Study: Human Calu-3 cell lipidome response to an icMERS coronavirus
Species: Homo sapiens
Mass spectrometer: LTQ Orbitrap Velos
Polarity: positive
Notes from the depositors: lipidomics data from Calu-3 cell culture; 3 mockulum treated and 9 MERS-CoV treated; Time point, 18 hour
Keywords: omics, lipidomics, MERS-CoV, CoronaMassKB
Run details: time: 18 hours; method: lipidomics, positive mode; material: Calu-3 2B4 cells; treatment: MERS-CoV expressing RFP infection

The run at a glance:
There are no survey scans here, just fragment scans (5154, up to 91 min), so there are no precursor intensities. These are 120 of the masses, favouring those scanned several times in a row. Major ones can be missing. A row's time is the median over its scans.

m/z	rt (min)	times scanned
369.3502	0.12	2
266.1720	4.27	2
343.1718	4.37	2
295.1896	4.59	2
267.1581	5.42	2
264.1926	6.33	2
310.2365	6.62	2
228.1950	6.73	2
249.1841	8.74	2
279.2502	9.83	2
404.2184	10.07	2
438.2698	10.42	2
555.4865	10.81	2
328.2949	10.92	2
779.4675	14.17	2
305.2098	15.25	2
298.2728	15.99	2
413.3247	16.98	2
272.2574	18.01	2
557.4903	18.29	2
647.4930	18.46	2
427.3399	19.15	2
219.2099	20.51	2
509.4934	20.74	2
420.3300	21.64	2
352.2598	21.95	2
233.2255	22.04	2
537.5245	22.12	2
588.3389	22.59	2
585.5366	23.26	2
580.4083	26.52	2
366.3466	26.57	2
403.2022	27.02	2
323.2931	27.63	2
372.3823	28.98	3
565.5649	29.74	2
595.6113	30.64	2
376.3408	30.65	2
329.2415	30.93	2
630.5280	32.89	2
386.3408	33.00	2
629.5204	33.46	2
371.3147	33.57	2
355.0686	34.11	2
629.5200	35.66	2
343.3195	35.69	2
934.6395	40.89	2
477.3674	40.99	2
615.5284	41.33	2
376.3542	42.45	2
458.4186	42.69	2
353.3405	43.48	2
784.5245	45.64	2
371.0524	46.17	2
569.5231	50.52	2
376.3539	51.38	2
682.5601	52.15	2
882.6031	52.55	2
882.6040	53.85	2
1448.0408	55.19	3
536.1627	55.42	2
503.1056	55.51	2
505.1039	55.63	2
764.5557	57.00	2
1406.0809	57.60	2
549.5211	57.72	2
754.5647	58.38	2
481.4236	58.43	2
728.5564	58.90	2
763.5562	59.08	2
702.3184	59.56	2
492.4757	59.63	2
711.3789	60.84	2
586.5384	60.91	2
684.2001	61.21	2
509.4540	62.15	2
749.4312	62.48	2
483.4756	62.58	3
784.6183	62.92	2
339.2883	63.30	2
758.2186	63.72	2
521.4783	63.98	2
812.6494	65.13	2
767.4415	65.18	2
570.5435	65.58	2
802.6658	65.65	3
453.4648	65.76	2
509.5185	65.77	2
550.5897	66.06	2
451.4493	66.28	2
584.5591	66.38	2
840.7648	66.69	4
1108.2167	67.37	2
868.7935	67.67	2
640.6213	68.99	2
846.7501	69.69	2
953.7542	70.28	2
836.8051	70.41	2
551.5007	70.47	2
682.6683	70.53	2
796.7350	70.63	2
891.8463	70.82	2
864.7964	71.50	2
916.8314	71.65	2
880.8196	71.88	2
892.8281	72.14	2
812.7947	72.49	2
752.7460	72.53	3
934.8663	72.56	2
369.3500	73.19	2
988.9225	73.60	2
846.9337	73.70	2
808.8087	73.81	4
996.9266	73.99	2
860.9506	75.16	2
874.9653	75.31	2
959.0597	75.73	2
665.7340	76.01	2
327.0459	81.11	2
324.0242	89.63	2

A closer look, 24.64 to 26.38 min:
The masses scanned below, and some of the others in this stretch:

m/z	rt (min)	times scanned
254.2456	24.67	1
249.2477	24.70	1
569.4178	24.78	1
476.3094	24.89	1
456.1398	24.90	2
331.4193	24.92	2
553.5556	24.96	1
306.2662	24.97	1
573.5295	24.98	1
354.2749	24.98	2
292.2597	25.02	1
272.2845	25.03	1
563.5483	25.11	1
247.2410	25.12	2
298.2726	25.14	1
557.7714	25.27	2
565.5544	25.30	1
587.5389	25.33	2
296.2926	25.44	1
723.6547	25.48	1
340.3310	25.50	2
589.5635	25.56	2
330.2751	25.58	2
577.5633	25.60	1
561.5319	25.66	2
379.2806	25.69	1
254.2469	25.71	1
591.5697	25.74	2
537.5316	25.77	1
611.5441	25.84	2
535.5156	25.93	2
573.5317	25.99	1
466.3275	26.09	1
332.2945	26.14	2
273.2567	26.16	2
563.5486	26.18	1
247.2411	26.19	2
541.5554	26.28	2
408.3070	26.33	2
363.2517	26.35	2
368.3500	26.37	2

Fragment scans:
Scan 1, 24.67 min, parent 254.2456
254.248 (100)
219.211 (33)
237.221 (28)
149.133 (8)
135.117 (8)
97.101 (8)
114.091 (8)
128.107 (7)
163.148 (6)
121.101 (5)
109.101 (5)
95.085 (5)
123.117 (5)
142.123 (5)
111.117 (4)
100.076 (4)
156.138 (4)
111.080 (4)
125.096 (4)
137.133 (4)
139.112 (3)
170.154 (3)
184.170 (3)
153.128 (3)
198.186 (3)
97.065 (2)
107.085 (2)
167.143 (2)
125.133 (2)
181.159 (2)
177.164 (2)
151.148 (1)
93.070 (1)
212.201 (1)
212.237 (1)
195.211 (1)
Tentatively the lipid FA 16:1 amide (C16H31NO, [M+H]+). (p = 0.66).
Fragment ions: 95.085 = C7H11+; 97.065 = C6H9O+; 97.101 = C7H13+; 100.076 = C5H10NO+; 107.085 = C8H11+; 109.101 = C8H13+; 111.080 = C7H11O+; 111.117 = C8H15+; 114.091 = C6H12NO+; 121.101 = C9H13+; 123.117 = C9H15+; 125.096 = C8H13O+; 125.133 = C9H17+; 128.107 = C7H14NO+; 135.117 = C10H15+; 137.133 = C10H17+; 139.112 = C9H15O+; 142.123 = C8H16NO+; 153.128 = C10H17O+; 156.138 = C9H18NO+ (loss of C7H14); 167.143 = C11H19O+ (loss of C5H13N); 170.154 = C10H20NO+ (loss of C6H12); 177.164 = C13H21+; 181.159 = C12H21O+ (loss of C4H11N); 184.170 = C11H22NO+ (loss of C5H10); 198.186 = C12H24NO+ (loss of C4H8); 219.211 = C16H27+ (loss of H2O + NH3); 237.221 = C16H29O+ (loss of NH3); 254.248 = C16H32NO+ precursor

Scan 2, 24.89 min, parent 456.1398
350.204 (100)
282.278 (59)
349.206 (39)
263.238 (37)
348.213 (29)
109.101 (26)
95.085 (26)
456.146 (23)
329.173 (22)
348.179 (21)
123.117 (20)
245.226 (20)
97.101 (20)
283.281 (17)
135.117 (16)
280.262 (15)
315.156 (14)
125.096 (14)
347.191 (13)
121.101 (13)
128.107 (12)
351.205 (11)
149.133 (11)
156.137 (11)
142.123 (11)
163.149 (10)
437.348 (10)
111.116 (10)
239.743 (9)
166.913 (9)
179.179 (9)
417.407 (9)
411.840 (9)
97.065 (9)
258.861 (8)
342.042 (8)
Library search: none. No confident formula. Fragments with one fitting formula: 163.149 C12H19+, 149.133 C11H17+, 142.123 C8H16NO+, 135.117 C10H15+, 125.096 C8H13O+, 123.117 C9H15+, 121.101 C9H13+, 109.101 C8H13+, 97.101 C7H13+, 97.065 C6H9O+, 95.085 C7H11+.

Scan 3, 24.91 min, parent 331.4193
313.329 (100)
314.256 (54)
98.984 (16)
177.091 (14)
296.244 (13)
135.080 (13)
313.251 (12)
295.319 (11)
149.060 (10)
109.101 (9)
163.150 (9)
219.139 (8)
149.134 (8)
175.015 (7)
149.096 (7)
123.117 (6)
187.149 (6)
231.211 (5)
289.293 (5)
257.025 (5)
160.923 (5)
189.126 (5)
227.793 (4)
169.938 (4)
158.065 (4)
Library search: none. No confident formula. Fragments with one fitting formula: 123.117 C9H15+, 109.101 C8H13+.

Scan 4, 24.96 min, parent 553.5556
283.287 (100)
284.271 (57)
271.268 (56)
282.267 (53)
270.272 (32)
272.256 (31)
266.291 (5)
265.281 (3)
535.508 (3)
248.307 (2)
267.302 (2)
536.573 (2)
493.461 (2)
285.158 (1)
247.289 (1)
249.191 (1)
Best ion formula, uncertain: C35H71N2O2+. What was isolated is the M+2 isotope of that ion. (p = 0.66)

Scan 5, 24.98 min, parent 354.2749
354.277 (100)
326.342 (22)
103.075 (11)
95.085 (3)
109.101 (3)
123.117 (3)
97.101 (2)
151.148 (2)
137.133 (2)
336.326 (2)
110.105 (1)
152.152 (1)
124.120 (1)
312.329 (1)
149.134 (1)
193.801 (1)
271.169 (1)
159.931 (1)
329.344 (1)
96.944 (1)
The ion is C22H37NNaO+. This ion alone may not settle the call.

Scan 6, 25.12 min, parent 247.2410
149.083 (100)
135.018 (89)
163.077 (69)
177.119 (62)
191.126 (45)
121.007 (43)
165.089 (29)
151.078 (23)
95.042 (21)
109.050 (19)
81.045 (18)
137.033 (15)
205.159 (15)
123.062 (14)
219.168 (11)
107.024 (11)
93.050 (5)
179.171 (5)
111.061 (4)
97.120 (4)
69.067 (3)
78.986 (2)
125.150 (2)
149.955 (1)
The ion is C18H31+. This scan alone may not settle the call. Much of the strong signal is not assigned to this ion.

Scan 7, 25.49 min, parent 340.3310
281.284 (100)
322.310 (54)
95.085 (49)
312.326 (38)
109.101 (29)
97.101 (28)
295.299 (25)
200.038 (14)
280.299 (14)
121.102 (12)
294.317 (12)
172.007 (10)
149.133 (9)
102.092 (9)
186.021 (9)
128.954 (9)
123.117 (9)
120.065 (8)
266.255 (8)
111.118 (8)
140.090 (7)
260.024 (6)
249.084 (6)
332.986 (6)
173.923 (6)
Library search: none. No confident formula. Fragments with one fitting formula: 123.117 C9H15+, 121.102 C9H13+, 111.118 C8H15+, 109.101 C8H13+, 102.092 C5H12NO+, 97.101 C7H13+, 95.085 C7H11+.

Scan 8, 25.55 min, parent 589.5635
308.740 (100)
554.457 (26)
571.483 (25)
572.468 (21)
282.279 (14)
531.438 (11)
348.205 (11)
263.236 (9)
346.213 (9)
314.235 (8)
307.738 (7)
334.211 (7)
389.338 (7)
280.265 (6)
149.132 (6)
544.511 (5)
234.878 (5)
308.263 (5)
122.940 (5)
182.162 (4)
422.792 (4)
Best ion formula, uncertain: C38H73N2O2+. This scan alone may not settle the call.

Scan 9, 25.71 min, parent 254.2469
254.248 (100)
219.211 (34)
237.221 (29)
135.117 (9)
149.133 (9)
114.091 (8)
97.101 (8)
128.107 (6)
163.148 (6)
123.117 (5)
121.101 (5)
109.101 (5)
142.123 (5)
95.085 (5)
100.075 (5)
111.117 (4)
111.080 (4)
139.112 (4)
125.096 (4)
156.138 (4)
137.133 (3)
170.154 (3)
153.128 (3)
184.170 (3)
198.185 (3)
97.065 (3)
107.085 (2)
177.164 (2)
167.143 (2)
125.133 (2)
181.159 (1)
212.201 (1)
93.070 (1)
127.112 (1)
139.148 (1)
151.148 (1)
Likely formula C16H31NO ([M+H]+, ion C16H32NO+). (p = 0.91). Class: Fatty Acyls.
Fragment ions: 95.085 = C7H11+; 97.065 = C6H9O+; 97.101 = C7H13+; 100.075 = C5H10NO+; 107.085 = C8H11+; 109.101 = C8H13+; 111.080 = C7H11O+; 111.117 = C8H15+; 114.091 = C6H12NO+; 121.101 = C9H13+; 123.117 = C9H15+; 125.096 = C8H13O+; 125.133 = C9H17+; 128.107 = C7H14NO+; 135.117 = C10H15+; 137.133 = C10H17+; 139.112 = C9H15O+; 142.123 = C8H16NO+; 153.128 = C10H17O+; 156.138 = C9H18NO+ (loss of C7H14); 167.143 = C11H19O+ (loss of C5H13N); 170.154 = C10H20NO+ (loss of C6H12); 177.164 = C13H21+; 181.159 = C12H21O+ (loss of C4H11N); 184.170 = C11H22NO+ (loss of C5H10); 198.185 = C12H24NO+ (loss of C4H8); 219.211 = C16H27+ (loss of H2O + NH3); 237.221 = C16H29O+ (loss of NH3); 254.248 = C16H32NO+ precursor

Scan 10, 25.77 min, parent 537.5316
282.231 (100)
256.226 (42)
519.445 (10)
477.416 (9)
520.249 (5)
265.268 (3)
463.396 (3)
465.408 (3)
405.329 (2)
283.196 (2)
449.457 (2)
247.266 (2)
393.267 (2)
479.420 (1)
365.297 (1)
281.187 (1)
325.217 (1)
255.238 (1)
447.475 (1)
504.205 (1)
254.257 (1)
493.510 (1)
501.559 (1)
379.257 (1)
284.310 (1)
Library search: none. Candidate ion formulas, none certain: C34H69N2O2+, score 0.11.

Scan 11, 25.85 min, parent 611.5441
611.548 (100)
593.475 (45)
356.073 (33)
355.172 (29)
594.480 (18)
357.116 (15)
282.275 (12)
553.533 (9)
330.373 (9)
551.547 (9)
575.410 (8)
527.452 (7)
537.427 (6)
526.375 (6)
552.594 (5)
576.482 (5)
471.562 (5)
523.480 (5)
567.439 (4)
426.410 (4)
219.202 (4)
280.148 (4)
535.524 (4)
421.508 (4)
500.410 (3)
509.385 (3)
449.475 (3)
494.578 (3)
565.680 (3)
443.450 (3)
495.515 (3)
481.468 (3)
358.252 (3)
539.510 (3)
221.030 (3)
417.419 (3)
Best ion formula, uncertain: C38H72N2NaO2+. This ion alone may not settle the call. Much of the strong signal is not assigned to this ion.

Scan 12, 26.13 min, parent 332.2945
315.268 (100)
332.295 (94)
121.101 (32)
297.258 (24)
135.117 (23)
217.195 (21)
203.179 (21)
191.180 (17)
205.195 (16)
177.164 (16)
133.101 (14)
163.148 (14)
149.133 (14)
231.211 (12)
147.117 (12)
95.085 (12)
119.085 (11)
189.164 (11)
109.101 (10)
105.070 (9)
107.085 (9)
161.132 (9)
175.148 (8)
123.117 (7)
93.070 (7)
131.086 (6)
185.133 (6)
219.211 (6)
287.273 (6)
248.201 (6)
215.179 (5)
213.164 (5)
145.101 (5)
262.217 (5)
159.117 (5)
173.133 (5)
The ion is C22H38NO+. (p = 1.00). Class: Fatty Acyls.
Fragment ions: 93.070 = C7H9+; 95.085 = C7H11+; 105.070 = C8H9+; 107.085 = C8H11+; 109.101 = C8H13+; 119.085 = C9H11+; 121.101 = C9H13+; 123.117 = C9H15+; 131.086 = C10H11+; 133.101 = C10H13+; 135.117 = C10H15+; 145.101 = C11H13+; 147.117 = C11H15+; 149.133 = C11H17+; 159.117 = C12H15+; 161.132 = C12H17+; 163.148 = C12H19+; 173.133 = C13H17+; 175.148 = C13H19+; 177.164 = C13H21+; 189.164 = C14H21+; 191.180 = C14H23+; 203.179 = C15H23+; 205.195 = C15H25+; 215.179 = C16H23+; 217.195 = C16H25+; 219.211 = C16H27+; 231.211 = C17H27+; 248.201 = C16H26NO+ (loss of C6H12); 262.217 = C17H28NO+ (loss of C5H10); 287.273 = C21H35+ (loss of CH3NO); 297.258 = C22H33+ (loss of H2O + NH3); 315.268 = C22H35O+ (loss of NH3); 332.295 = C22H38NO+ precursor

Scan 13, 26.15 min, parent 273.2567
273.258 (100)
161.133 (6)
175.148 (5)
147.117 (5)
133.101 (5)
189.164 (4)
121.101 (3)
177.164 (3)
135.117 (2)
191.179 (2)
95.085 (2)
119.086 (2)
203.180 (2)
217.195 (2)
The ion is C20H33+. (p = 1.00).
Fragment ions: 95.085 = C7H11+; 119.086 = C9H11+; 121.101 = C9H13+; 133.101 = C10H13+; 135.117 = C10H15+; 147.117 = C11H15+; 161.133 = C12H17+; 175.148 = C13H19+ (loss of C7H14); 177.164 = C13H21+ (loss of C7H12); 189.164 = C14H21+ (loss of C6H12); 191.179 = C14H23+ (loss of C6H10); 203.180 = C15H23+ (loss of C5H10); 217.195 = C16H25+ (loss of C4H8); 273.258 = C20H33+ precursor

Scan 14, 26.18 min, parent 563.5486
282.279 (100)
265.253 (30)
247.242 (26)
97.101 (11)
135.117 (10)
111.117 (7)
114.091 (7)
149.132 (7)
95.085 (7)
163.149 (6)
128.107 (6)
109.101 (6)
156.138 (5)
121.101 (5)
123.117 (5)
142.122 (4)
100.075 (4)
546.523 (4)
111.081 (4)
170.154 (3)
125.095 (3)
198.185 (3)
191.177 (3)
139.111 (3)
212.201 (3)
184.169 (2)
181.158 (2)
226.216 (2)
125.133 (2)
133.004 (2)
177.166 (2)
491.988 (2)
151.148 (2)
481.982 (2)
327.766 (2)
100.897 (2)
The ion is C36H71N2O2+. (p = 1.00). Class: Fatty Acyls.
Fragment ions: 95.085 = C7H11+; 97.101 = C7H13+; 100.075 = C5H10NO+; 109.101 = C8H13+; 111.117 = C8H15+; 114.091 = C6H12NO+; 121.101 = C9H13+; 123.117 = C9H15+; 128.107 = C7H14NO+; 135.117 = C10H15+; 142.122 = C8H16NO+; 149.132 = C11H17+; 156.138 = C9H18NO+; 163.149 = C12H19+; 247.242 = C18H31+; 265.253 = C18H33O+; 282.279 = C18H36NO+

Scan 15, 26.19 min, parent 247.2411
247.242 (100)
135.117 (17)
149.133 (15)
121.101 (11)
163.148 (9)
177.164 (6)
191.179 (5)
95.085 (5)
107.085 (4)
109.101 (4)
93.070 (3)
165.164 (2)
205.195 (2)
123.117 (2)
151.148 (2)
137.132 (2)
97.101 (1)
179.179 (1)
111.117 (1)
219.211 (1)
The ion is C18H31+. (p = 1.00).
Fragment ions: 93.070 = C7H9+; 95.085 = C7H11+; 97.101 = C7H13+; 107.085 = C8H11+; 109.101 = C8H13+; 121.101 = C9H13+; 123.117 = C9H15+; 135.117 = C10H15+; 137.132 = C10H17+; 149.133 = C11H17+ (loss of C7H14); 151.148 = C11H19+ (loss of C7H12); 163.148 = C12H19+ (loss of C6H12); 165.164 = C12H21+ (loss of C6H10); 177.164 = C13H21+ (loss of C5H10); 179.179 = C13H23+ (loss of C5H8); 191.179 = C14H23+ (loss of C4H8); 205.195 = C15H25+ (loss of C3H6); 247.242 = C18H31+ precursor

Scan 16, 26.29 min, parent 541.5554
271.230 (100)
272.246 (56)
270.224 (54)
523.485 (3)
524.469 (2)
Best ion formula, uncertain: C34H71N2O2+. What was isolated is the M+2 isotope of that ion.

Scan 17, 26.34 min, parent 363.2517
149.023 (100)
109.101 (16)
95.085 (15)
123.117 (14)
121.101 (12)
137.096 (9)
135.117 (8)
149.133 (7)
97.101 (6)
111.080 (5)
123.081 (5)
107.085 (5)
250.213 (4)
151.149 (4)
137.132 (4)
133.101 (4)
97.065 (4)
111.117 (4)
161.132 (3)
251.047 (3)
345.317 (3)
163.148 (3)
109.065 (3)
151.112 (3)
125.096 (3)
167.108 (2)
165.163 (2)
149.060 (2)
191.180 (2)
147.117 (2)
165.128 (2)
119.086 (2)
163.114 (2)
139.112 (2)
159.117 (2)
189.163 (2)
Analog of Dibutyl phthalate (CCCCOC(=O)c1ccccc1C(=O)OCCCC); mass difference +84.0939, +C6H12. Formula C22H34O4, [M+H]+. Treat the relationship as a lead only.
Fragment ions: 95.085 = C7H11+; 109.101 = C8H13+; 119.086 = C9H11+; 121.101 = C9H13+; 123.081 = C8H11O+; 123.117 = C9H15+; 133.101 = C10H13+; 135.117 = C10H15+; 137.096 = C9H13O+; 137.132 = C10H17+; 149.023 = C8H5O3+; 151.112 = C10H15O+; 151.149 = C11H19+; 161.132 = C12H17+; 163.148 = C12H19+; 165.163 = C12H21+; 191.180 = C14H23+

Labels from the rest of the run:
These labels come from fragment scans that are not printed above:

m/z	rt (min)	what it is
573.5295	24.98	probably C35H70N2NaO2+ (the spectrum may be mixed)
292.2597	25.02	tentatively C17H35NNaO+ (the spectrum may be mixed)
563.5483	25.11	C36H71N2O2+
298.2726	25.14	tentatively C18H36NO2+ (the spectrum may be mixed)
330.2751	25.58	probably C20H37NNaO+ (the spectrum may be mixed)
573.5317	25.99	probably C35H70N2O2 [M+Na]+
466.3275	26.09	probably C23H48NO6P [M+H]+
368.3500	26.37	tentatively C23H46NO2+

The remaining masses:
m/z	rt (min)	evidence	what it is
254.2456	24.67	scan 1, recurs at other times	tentatively FA 16:1 amide, C16H31NO [M+H]+ (perhaps background, or a peak's tail)
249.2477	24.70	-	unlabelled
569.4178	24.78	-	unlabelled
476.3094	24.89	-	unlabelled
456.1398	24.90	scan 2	unlabelled
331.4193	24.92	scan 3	unlabelled
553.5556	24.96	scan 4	perhaps an isotope peak of C35H71N2O2+
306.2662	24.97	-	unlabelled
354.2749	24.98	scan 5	probably C22H37NNaO+
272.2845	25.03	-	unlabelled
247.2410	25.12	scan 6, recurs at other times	probably C18H31+ (the spectrum may be mixed) (perhaps background, or a peak's tail)
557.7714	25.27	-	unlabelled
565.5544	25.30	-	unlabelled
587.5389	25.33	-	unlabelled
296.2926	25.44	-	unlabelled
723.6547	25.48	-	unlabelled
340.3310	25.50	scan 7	unlabelled
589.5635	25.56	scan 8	tentatively C38H73N2O2+
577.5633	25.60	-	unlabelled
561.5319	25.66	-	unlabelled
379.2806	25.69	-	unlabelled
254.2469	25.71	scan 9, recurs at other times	probably C16H31NO [M+H]+ (perhaps background, or a peak's tail)
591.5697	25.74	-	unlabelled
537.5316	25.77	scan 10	unlabelled
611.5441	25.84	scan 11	tentatively C38H72N2NaO2+ (the spectrum may be mixed)
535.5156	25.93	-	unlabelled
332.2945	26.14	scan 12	C22H38NO+
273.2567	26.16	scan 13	C20H33+
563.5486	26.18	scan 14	C36H71N2O2+
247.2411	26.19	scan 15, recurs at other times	C18H31+ (perhaps background, or a peak's tail)
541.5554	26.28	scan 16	perhaps an isotope peak of C34H71N2O2+
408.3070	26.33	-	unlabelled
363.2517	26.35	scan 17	probably C22H34O4 [M+H]+